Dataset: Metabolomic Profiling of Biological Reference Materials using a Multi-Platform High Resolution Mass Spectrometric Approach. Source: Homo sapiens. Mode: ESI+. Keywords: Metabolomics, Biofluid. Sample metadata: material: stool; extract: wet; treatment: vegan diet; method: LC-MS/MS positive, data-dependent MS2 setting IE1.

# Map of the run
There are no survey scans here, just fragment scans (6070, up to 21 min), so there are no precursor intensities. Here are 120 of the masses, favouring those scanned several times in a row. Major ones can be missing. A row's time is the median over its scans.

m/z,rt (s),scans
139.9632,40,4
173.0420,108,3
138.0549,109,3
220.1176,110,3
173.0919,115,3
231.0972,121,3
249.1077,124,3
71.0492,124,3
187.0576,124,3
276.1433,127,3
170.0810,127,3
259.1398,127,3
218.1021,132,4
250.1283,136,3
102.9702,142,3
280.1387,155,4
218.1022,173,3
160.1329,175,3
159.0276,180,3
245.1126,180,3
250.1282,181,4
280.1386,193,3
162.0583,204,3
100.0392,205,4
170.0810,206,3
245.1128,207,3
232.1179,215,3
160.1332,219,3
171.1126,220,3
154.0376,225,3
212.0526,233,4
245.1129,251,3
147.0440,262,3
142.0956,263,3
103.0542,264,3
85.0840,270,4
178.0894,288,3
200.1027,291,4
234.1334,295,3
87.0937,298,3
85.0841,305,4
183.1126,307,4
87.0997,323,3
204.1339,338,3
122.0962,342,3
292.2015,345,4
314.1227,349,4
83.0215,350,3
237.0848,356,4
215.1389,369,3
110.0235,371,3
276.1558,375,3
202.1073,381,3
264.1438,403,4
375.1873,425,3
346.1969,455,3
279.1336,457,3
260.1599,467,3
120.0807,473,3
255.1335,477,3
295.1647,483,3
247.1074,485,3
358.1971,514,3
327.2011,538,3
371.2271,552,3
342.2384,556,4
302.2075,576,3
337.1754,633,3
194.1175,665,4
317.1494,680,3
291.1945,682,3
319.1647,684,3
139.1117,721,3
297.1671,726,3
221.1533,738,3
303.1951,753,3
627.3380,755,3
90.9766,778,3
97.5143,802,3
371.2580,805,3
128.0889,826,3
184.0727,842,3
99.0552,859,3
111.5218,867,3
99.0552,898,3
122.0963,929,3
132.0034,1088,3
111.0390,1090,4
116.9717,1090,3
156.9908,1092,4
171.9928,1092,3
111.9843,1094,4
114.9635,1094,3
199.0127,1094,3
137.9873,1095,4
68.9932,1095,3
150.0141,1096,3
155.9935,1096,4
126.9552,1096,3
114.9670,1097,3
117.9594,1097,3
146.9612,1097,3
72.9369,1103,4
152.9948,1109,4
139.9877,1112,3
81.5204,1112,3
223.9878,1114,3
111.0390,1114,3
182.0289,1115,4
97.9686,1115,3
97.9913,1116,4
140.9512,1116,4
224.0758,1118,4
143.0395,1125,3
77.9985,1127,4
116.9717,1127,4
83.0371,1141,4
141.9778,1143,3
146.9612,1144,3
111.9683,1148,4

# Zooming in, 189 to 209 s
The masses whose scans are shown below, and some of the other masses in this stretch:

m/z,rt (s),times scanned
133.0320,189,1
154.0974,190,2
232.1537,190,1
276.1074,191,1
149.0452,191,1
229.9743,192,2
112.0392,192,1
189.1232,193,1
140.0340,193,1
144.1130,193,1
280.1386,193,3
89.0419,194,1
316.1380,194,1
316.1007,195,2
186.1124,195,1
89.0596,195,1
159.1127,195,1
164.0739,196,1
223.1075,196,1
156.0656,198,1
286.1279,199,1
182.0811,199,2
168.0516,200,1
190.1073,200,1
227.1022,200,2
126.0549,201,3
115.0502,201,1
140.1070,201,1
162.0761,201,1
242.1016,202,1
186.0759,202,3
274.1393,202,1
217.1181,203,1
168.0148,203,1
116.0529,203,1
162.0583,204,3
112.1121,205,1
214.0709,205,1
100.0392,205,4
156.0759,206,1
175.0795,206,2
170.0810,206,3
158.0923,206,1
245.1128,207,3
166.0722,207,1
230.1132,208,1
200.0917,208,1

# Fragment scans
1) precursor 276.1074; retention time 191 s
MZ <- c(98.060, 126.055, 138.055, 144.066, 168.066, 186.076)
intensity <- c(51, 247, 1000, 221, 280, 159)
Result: Ion formula C11H18NO7+; adduct and structure open. (p = 1.00). Class: Organooxygen compounds.
Annotated peaks: 98.060 C5H8NO+; 126.055 C6H8NO2+; 138.055 C7H8NO2+; 144.066 C6H10NO3+; 168.066 C8H10NO3+; 186.076 C8H12NO4+

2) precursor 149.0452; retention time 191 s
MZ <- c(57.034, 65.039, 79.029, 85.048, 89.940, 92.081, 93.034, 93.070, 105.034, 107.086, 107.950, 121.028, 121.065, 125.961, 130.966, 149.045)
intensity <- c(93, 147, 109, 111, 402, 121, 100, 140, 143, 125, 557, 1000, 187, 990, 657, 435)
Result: By mass alone: 79.029 C4H3N2+, 57.034 C3H5O+.

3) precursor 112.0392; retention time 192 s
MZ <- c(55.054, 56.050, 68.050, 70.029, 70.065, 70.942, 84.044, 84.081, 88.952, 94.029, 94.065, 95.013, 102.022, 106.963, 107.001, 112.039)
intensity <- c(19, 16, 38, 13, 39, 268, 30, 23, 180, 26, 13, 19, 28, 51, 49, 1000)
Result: Ion C5H6NO2+, likely [M+H]+ of C5H5NO2; structure open.

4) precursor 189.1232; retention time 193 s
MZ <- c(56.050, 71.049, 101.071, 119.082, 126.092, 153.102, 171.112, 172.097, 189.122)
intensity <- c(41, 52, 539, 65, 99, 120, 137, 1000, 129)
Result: Ion C8H17N2O3+, likely [M+H]+ of C8H16N2O3; structure open. (p = 0.97). Class: Carboxylic acids and derivatives.
Chance of each structure for C8H16N2O3 [M+H]+: 4-amino-2-(butanoylamino)butanoic acid, CCCC(=O)NC(CCN)C(=O)O (in silico) 17%; other 83%
Annotated peaks: 56.050 C3H6N+; 71.049 C4H7O+; 101.071 C4H9N2O+; 119.082 C4H11N2O2+; 126.092 C7H12NO+; 153.102 C8H13N2O+; 171.112 C8H15N2O2+; 172.097 C8H14NO3+; 189.122 C8H17N2O3+ (precursor)

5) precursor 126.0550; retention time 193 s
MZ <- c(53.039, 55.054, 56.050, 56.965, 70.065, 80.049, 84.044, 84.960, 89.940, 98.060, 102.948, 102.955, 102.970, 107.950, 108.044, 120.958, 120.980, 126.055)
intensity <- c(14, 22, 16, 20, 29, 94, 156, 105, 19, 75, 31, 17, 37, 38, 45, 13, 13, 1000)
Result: Ion formula C6H8NO2+; adduct and structure open. (p = 0.95).
Annotated peaks: 53.039 C4H5+; 55.054 C4H7+; 56.050 C3H6N+; 70.065 C4H8N+; 80.049 C5H6N+; 84.044 C4H6NO+; 98.060 C5H8NO+; 108.044 C6H6NO+; 126.055 C6H8NO2+ (precursor)

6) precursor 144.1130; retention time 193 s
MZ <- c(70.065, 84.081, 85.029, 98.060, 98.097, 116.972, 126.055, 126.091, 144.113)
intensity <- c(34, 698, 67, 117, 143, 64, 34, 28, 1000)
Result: Ion C6H14N3O+, likely [M+H]+ of C6H13N3O; structure open. (p = 0.72).
Annotated peaks: 70.065 C4H8N+; 84.081 C5H10N+; 98.060 C5H8NO+; 144.113 C6H14N3O+ (precursor)

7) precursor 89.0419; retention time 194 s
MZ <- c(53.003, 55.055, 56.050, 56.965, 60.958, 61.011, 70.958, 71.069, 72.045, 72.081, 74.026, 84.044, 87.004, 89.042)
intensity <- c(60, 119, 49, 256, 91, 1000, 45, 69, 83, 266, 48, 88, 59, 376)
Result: Ion C4H9S+, likely [M+H]+ of C4H8S; structure open. (p = 0.92).
Chance of each structure: Tetrahydrothiophene, C1CCSC1 as [M+H]+ 10%; 2-ethylsulfanylethanol, CCSCCO as [M+H-H2O]+ 4%; Allyl methyl sulfide, C=CCSC as [M+H]+ 3%; other 83%
Annotated peaks: 55.055 C4H7+; 61.011 C2H5S+; 89.042 C4H9S+ (precursor)

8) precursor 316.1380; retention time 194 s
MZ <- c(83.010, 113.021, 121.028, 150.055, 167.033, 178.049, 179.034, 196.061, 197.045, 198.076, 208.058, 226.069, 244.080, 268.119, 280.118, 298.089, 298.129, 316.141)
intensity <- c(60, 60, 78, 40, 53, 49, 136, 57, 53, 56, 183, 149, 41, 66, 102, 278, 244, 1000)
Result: Neutral losses: H2O to 298.129, 2 H2O to 280.118.

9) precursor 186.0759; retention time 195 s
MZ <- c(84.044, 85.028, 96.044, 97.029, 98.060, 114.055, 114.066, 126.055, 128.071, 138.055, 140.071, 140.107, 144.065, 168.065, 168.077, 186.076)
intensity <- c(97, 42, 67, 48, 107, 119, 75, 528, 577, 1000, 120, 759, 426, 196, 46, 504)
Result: Ion formula C8H12NO4+; adduct and structure open. (p = 1.00).
Annotated peaks: 84.044 C4H6NO+; 85.028 C4H5O2+; 96.044 C5H6NO+; 97.029 C5H5O2+; 98.060 C5H8NO+; 114.055 C5H8NO2+; 126.055 C6H8NO2+; 128.071 C6H10NO2+; 138.055 C7H8NO2+; 140.071 C7H10NO2+; 144.065 C6H10NO3+; 168.065 C8H10NO3+; 186.076 C8H12NO4+ (precursor)

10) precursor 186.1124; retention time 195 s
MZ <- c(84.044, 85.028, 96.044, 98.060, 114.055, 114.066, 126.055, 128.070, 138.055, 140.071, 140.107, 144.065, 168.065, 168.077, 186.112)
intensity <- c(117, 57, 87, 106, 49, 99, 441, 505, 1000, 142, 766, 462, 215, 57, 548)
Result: Ion formula C9H16NO3+; adduct and structure open. (p = 1.00). Class: Carboxylic acids and derivatives.
Annotated peaks: 84.044 C4H6NO+; 85.028 C4H5O2+; 96.044 C5H6NO+; 98.060 C5H8NO+; 114.055 C5H8NO2+; 126.055 C6H8NO2+; 128.070 C6H10NO2+; 138.055 C7H8NO2+; 140.071 C7H10NO2+; 140.107 C8H14NO+; 144.065 C6H10NO3+; 186.112 C9H16NO3+ (precursor)

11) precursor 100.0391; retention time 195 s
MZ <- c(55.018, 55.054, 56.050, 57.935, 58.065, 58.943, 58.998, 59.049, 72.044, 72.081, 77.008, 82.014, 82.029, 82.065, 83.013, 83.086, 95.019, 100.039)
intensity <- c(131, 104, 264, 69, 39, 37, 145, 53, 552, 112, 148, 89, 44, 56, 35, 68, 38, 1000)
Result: Ion formula C4H6NO2+; adduct and structure open. (p = 1.00).
Chance of each structure for C4H5NO2 [M+H]+: Succinimide, O=C1CCC(=O)N1 11%; other 89%
Annotated peaks: 55.018 C3H3O+; 56.050 C3H6N+; 72.044 C3H6NO+; 82.029 C4H4NO+; 83.013 C4H3O2+; 100.039 C4H6NO2+ (precursor)

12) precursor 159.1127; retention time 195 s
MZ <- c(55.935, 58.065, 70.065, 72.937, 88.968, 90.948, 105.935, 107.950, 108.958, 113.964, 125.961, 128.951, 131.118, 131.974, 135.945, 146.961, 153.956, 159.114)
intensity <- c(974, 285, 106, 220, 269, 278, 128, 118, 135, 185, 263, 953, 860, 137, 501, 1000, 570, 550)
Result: Best ion formula, uncertain: C7H15N2O2+. Another ion of the same compound would help confirm this.

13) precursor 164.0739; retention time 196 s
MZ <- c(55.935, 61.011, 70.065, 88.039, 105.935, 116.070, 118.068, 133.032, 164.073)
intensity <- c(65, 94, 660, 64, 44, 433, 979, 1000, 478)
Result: Ion formula C6H14NO2S+; adduct and structure open. (p = 1.00). Class: Carboxylic acids and derivatives.
Annotated peaks: 61.011 C2H5S+; 70.065 C4H8N+; 88.039 C3H6NO2+; 116.070 C5H10NO2+; 118.068 C5H12NS+; 133.032 C5H9O2S+; 164.073 C6H14NO2S+ (precursor)

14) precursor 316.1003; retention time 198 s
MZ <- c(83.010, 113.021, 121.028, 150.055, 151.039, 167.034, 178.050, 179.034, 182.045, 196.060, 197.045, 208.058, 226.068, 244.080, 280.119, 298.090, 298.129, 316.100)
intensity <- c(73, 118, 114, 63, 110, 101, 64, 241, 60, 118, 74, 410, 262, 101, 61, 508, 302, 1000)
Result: Ion C11H19NNaO8+, likely [M+Na]+ of C11H19NO8; structure open. (p = 0.98).
Chance of each structure for C11H19NO8 [M+Na]+: N-Acetylmuramic Acid, CC(=O)NC1C(O)OC(CO)C(O)C1OC(C)C(=O)O 28%; other 72%
Annotated peaks: 83.010 C2H4NaO2+; 113.021 C3H6NaO3+; 121.028 C7H5O2+; 150.055 C8H8NO2+; 151.039 C8H7O3+; 167.034 C8H7O4+; 178.050 C9H8NO3+; 179.034 C9H7O4+; 182.045 C8H8NO4+; 196.060 C9H10NO4+; 197.045 C9H9O5+; 208.058 C8H11NNaO4+; 226.068 C8H13NNaO5+; 244.080 C8H15NNaO6+; 298.090 C11H17NNaO7+; 316.100 C11H19NNaO8+ (precursor)

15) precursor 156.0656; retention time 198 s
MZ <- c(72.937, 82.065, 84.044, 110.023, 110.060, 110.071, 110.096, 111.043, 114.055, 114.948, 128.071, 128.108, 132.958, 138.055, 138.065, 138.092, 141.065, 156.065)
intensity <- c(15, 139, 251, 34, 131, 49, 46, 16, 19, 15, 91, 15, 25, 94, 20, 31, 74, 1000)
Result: Ion formula C7H10NO3+; adduct and structure open. (p = 1.00).
Annotated peaks: 82.065 C5H8N+; 84.044 C4H6NO+; 110.023 C5H4NO2+; 110.060 C6H8NO+; 111.043 C6H7O2+; 114.055 C5H8NO2+; 128.071 C6H10NO2+; 138.055 C7H8NO2+; 156.065 C7H10NO3+ (precursor)

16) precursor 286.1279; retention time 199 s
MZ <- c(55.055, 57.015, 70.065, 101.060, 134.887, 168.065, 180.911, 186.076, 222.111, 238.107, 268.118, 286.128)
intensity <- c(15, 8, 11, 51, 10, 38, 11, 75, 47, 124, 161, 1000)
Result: Ion C13H20NO6+; neutral C13H19NO6, RDBE 5; structure open.
Annotated peaks: 55.055 C4H7+; 70.065 C4H8N+; 101.060 C5H9O2+; 168.065 C8H10NO3+; 186.076 C8H12NO4+; 238.107 C12H16NO4+; 268.118 C13H18NO5+; 286.128 C13H20NO6+ (precursor)

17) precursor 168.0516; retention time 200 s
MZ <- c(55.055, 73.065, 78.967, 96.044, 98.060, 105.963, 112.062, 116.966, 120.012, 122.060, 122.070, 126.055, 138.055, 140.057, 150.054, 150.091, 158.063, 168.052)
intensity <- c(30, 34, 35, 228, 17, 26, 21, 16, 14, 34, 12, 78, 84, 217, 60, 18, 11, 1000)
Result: Ion C5H6N5O2+, likely [M+H]+ of C5H5N5O2; structure open.

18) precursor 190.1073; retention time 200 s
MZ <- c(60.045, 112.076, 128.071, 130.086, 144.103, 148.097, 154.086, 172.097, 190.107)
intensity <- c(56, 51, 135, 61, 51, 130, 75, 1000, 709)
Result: Ion formula C8H16NO4+; adduct and structure open. (p = 1.00).
Annotated peaks: 60.045 C2H6NO+; 112.076 C6H10NO+; 128.071 C6H10NO2+; 130.086 C6H12NO2+; 144.103 C7H14NO2+; 148.097 C6H14NO3+; 154.086 C8H12NO2+; 172.097 C8H14NO3+; 190.107 C8H16NO4+ (precursor)

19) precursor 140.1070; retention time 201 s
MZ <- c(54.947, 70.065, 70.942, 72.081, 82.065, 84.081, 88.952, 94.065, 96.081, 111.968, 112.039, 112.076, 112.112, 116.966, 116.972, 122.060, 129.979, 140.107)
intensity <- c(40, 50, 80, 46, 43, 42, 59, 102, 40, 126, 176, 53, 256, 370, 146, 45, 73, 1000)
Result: Best ion formula, uncertain: C8H14NO+.

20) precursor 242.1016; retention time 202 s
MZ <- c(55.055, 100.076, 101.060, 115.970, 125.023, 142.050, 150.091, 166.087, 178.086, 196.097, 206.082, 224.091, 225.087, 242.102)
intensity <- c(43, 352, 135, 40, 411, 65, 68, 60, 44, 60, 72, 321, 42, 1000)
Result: Ion C11H16NO5+, likely [M+H]+ of C11H15NO5; structure open. (p = 0.95).
Annotated peaks: 55.055 C4H7+; 100.076 C5H10NO+; 101.060 C5H9O2+; 125.023 C6H5O3+; 142.050 C6H8NO3+; 150.091 C9H12NO+; 166.087 C9H12NO2+; 178.086 C10H12NO2+; 196.097 C10H14NO3+; 224.091 C11H14NO4+; 242.102 C11H16NO5+ (precursor)

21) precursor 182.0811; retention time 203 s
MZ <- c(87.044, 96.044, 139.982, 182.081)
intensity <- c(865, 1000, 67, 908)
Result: Ion formula C9H12NO3+; adduct and structure open. (p = 0.98).
Chance of each structure for C9H11NO3 [M+H]+: 4-(4-oxo-1-pyridinyl)butanoic acid, O=C(O)CCCn1ccc(=O)cc1 37%; O=C([O-])CCC[n+]1cccc(O)c1 (in silico) 3%; other 60%
Annotated peaks: 87.044 C4H7O2+; 96.044 C5H6NO+; 182.081 C9H12NO3+ (precursor)

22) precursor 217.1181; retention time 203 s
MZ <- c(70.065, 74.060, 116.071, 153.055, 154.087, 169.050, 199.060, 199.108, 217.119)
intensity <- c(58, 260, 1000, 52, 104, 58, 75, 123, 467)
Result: Tentative: H-thr-pro-oh (C9H16N2O4, [M+H]+), CC(O)C(N)C(=O)N1CCCC1C(=O)O, or a close isomer. (Organic acids and derivatives / Carboxylic acids and derivatives).
Annotated peaks: 70.065 C4H8N+; 74.060 C3H8NO+; 116.071 C5H10NO2+; 154.087 C8H12NO2+; 199.108 C9H15N2O3+; 217.119 C9H17N2O4+ (precursor)

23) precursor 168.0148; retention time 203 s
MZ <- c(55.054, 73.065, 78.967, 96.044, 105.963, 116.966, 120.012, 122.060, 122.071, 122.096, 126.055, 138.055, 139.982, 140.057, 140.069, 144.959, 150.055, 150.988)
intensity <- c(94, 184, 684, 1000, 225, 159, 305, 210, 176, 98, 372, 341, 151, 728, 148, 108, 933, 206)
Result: Best ion formula, uncertain: C4H10NO2S2+. This spectrum alone may not be enough to confirm it.

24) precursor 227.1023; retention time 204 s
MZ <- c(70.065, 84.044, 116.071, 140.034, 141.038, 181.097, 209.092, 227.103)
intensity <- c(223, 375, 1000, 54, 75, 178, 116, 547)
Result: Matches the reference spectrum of PyroGlu-Pro. Formula C10H14N2O4, ion [M+H]+, structure O=C1CCC(C(=O)N2CCCC2C(=O)O)N1. Class: Organic acids and derivatives / Carboxylic acids and derivatives.
Annotated peaks: 70.065 C4H8N+ pyrrolinium (proline/pyrrolidine immonium); 84.044 C4H6NO+ from *C1CCC(=O)N1; 116.071 C5H10NO2+; 181.097 C9H13N2O2+; 209.092 C10H13N2O3+; 227.103 C10H15N2O4+ (precursor)

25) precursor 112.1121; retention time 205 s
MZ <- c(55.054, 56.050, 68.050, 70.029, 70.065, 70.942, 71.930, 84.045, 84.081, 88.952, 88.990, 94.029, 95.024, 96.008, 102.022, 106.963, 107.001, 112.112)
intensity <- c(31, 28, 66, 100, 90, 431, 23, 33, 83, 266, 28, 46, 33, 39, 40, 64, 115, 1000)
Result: Ion formula C7H14N+; adduct and structure open.

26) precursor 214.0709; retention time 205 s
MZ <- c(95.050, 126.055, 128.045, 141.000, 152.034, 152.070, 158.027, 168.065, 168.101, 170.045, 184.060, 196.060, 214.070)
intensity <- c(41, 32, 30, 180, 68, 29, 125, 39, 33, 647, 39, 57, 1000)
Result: Ion C9H12NO5+, likely [M+H]+ of C9H11NO5; structure open. (p = 0.70).
Annotated peaks: 95.050 C6H7O+; 126.055 C6H8NO2+; 152.034 C7H6NO3+; 152.070 C8H10NO2+; 168.065 C8H10NO3+; 170.045 C7H8NO4+; 184.060 C8H10NO4+; 196.060 C9H10NO4+; 214.070 C9H12NO5+ (precursor)

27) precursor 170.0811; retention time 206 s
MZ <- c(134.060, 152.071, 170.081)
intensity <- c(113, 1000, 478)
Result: pyridoxine, Cc1ncc(CO)c(CO)c1O; C8H11NO3, [M+H]+. No standard was run. (p = 0.90). Class: Pyridines and derivatives.
Chance of each structure for C8H11NO3 [M+H]+: pyridoxine, Cc1ncc(CO)c(CO)c1O 90%; other 10%
Annotated peaks: 134.060 C8H8NO+; 152.071 C8H10NO2+; 170.081 C8H12NO3+ (precursor)

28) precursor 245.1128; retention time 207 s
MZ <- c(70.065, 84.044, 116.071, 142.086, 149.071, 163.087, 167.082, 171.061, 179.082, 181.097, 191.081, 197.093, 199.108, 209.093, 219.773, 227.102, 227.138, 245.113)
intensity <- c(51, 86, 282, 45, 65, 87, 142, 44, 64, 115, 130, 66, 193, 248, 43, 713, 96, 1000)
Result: Ion formula C10H17N2O5+; adduct and structure open. (p = 0.99).
Chance of each structure for C10H16N2O5 [M+H]+: Glu-Pro, NC(CCC(=O)O)C(=O)N1CCCC1C(=O)O 24%; other 76%
Annotated peaks: 70.065 C4H8N+; 84.044 C4H6NO+; 116.071 C5H10NO2+; 142.086 C7H12NO2+; 149.071 C8H9N2O+; 163.087 C9H11N2O+; 167.082 C8H11N2O2+; 179.082 C9H11N2O2+; 181.097 C9H13N2O2+; 191.081 C10H11N2O2+; 197.093 C9H13N2O3+; 199.108 C9H15N2O3+; 209.093 C10H13N2O3+; 227.102 C10H15N2O4+; 245.113 C10H17N2O5+ (precursor)

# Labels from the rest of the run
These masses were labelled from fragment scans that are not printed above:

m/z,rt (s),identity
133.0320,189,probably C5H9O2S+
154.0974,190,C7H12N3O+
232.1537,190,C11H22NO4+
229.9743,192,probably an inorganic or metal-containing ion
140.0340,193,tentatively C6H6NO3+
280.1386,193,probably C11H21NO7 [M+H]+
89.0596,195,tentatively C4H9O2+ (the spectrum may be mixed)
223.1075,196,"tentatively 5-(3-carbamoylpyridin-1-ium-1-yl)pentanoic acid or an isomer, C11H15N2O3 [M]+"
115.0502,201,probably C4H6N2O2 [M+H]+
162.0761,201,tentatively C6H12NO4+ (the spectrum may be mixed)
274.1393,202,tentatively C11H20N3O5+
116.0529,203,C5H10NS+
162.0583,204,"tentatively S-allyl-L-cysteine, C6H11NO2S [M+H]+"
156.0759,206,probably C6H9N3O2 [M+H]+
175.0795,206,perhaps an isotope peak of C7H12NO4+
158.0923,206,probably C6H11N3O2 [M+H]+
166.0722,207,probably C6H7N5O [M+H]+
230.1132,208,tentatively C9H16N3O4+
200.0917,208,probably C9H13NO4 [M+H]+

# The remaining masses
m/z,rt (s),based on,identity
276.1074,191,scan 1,C11H18NO7+
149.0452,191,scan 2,not assigned
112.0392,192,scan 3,probably C5H5NO2 [M+H]+
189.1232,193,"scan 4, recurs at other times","probably C8H16N2O3 [M+H]+ (perhaps background, or a peak's tail)"
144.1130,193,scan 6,probably C6H13N3O [M+H]+
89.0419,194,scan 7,probably C4H8S [M+H]+
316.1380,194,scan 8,not assigned
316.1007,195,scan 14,probably C11H19NO8 [M+Na]+
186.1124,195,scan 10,C9H16NO3+
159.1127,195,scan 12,tentatively C7H15N2O2+
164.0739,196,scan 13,C6H14NO2S+
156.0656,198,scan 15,C7H10NO3+
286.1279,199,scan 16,C13H20NO6+
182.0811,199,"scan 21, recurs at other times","C9H12NO3+ (perhaps background, or a peak's tail)"
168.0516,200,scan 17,probably C5H5N5O2 [M+H]+
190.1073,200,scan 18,C8H16NO4+
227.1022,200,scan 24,"putatively PyroGlu-Pro, C10H14N2O4 [M+H]+"
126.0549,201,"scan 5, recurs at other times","C6H8NO2+ (perhaps background, or a peak's tail)"
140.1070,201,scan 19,tentatively C8H14NO+
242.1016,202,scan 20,probably C11H15NO5 [M+H]+
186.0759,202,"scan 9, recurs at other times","C8H12NO4+ (perhaps background, or a peak's tail)"
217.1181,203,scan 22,"tentatively H-thr-pro-oh or an isomer, C9H16N2O4 [M+H]+"
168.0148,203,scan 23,tentatively C4H10NO2S2+
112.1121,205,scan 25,probably C7H14N+
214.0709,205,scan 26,probably C9H11NO5 [M+H]+
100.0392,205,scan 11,C4H6NO2+
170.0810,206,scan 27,"pyridoxine, C8H11NO3 [M+H]+"
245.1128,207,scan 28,C10H17N2O5+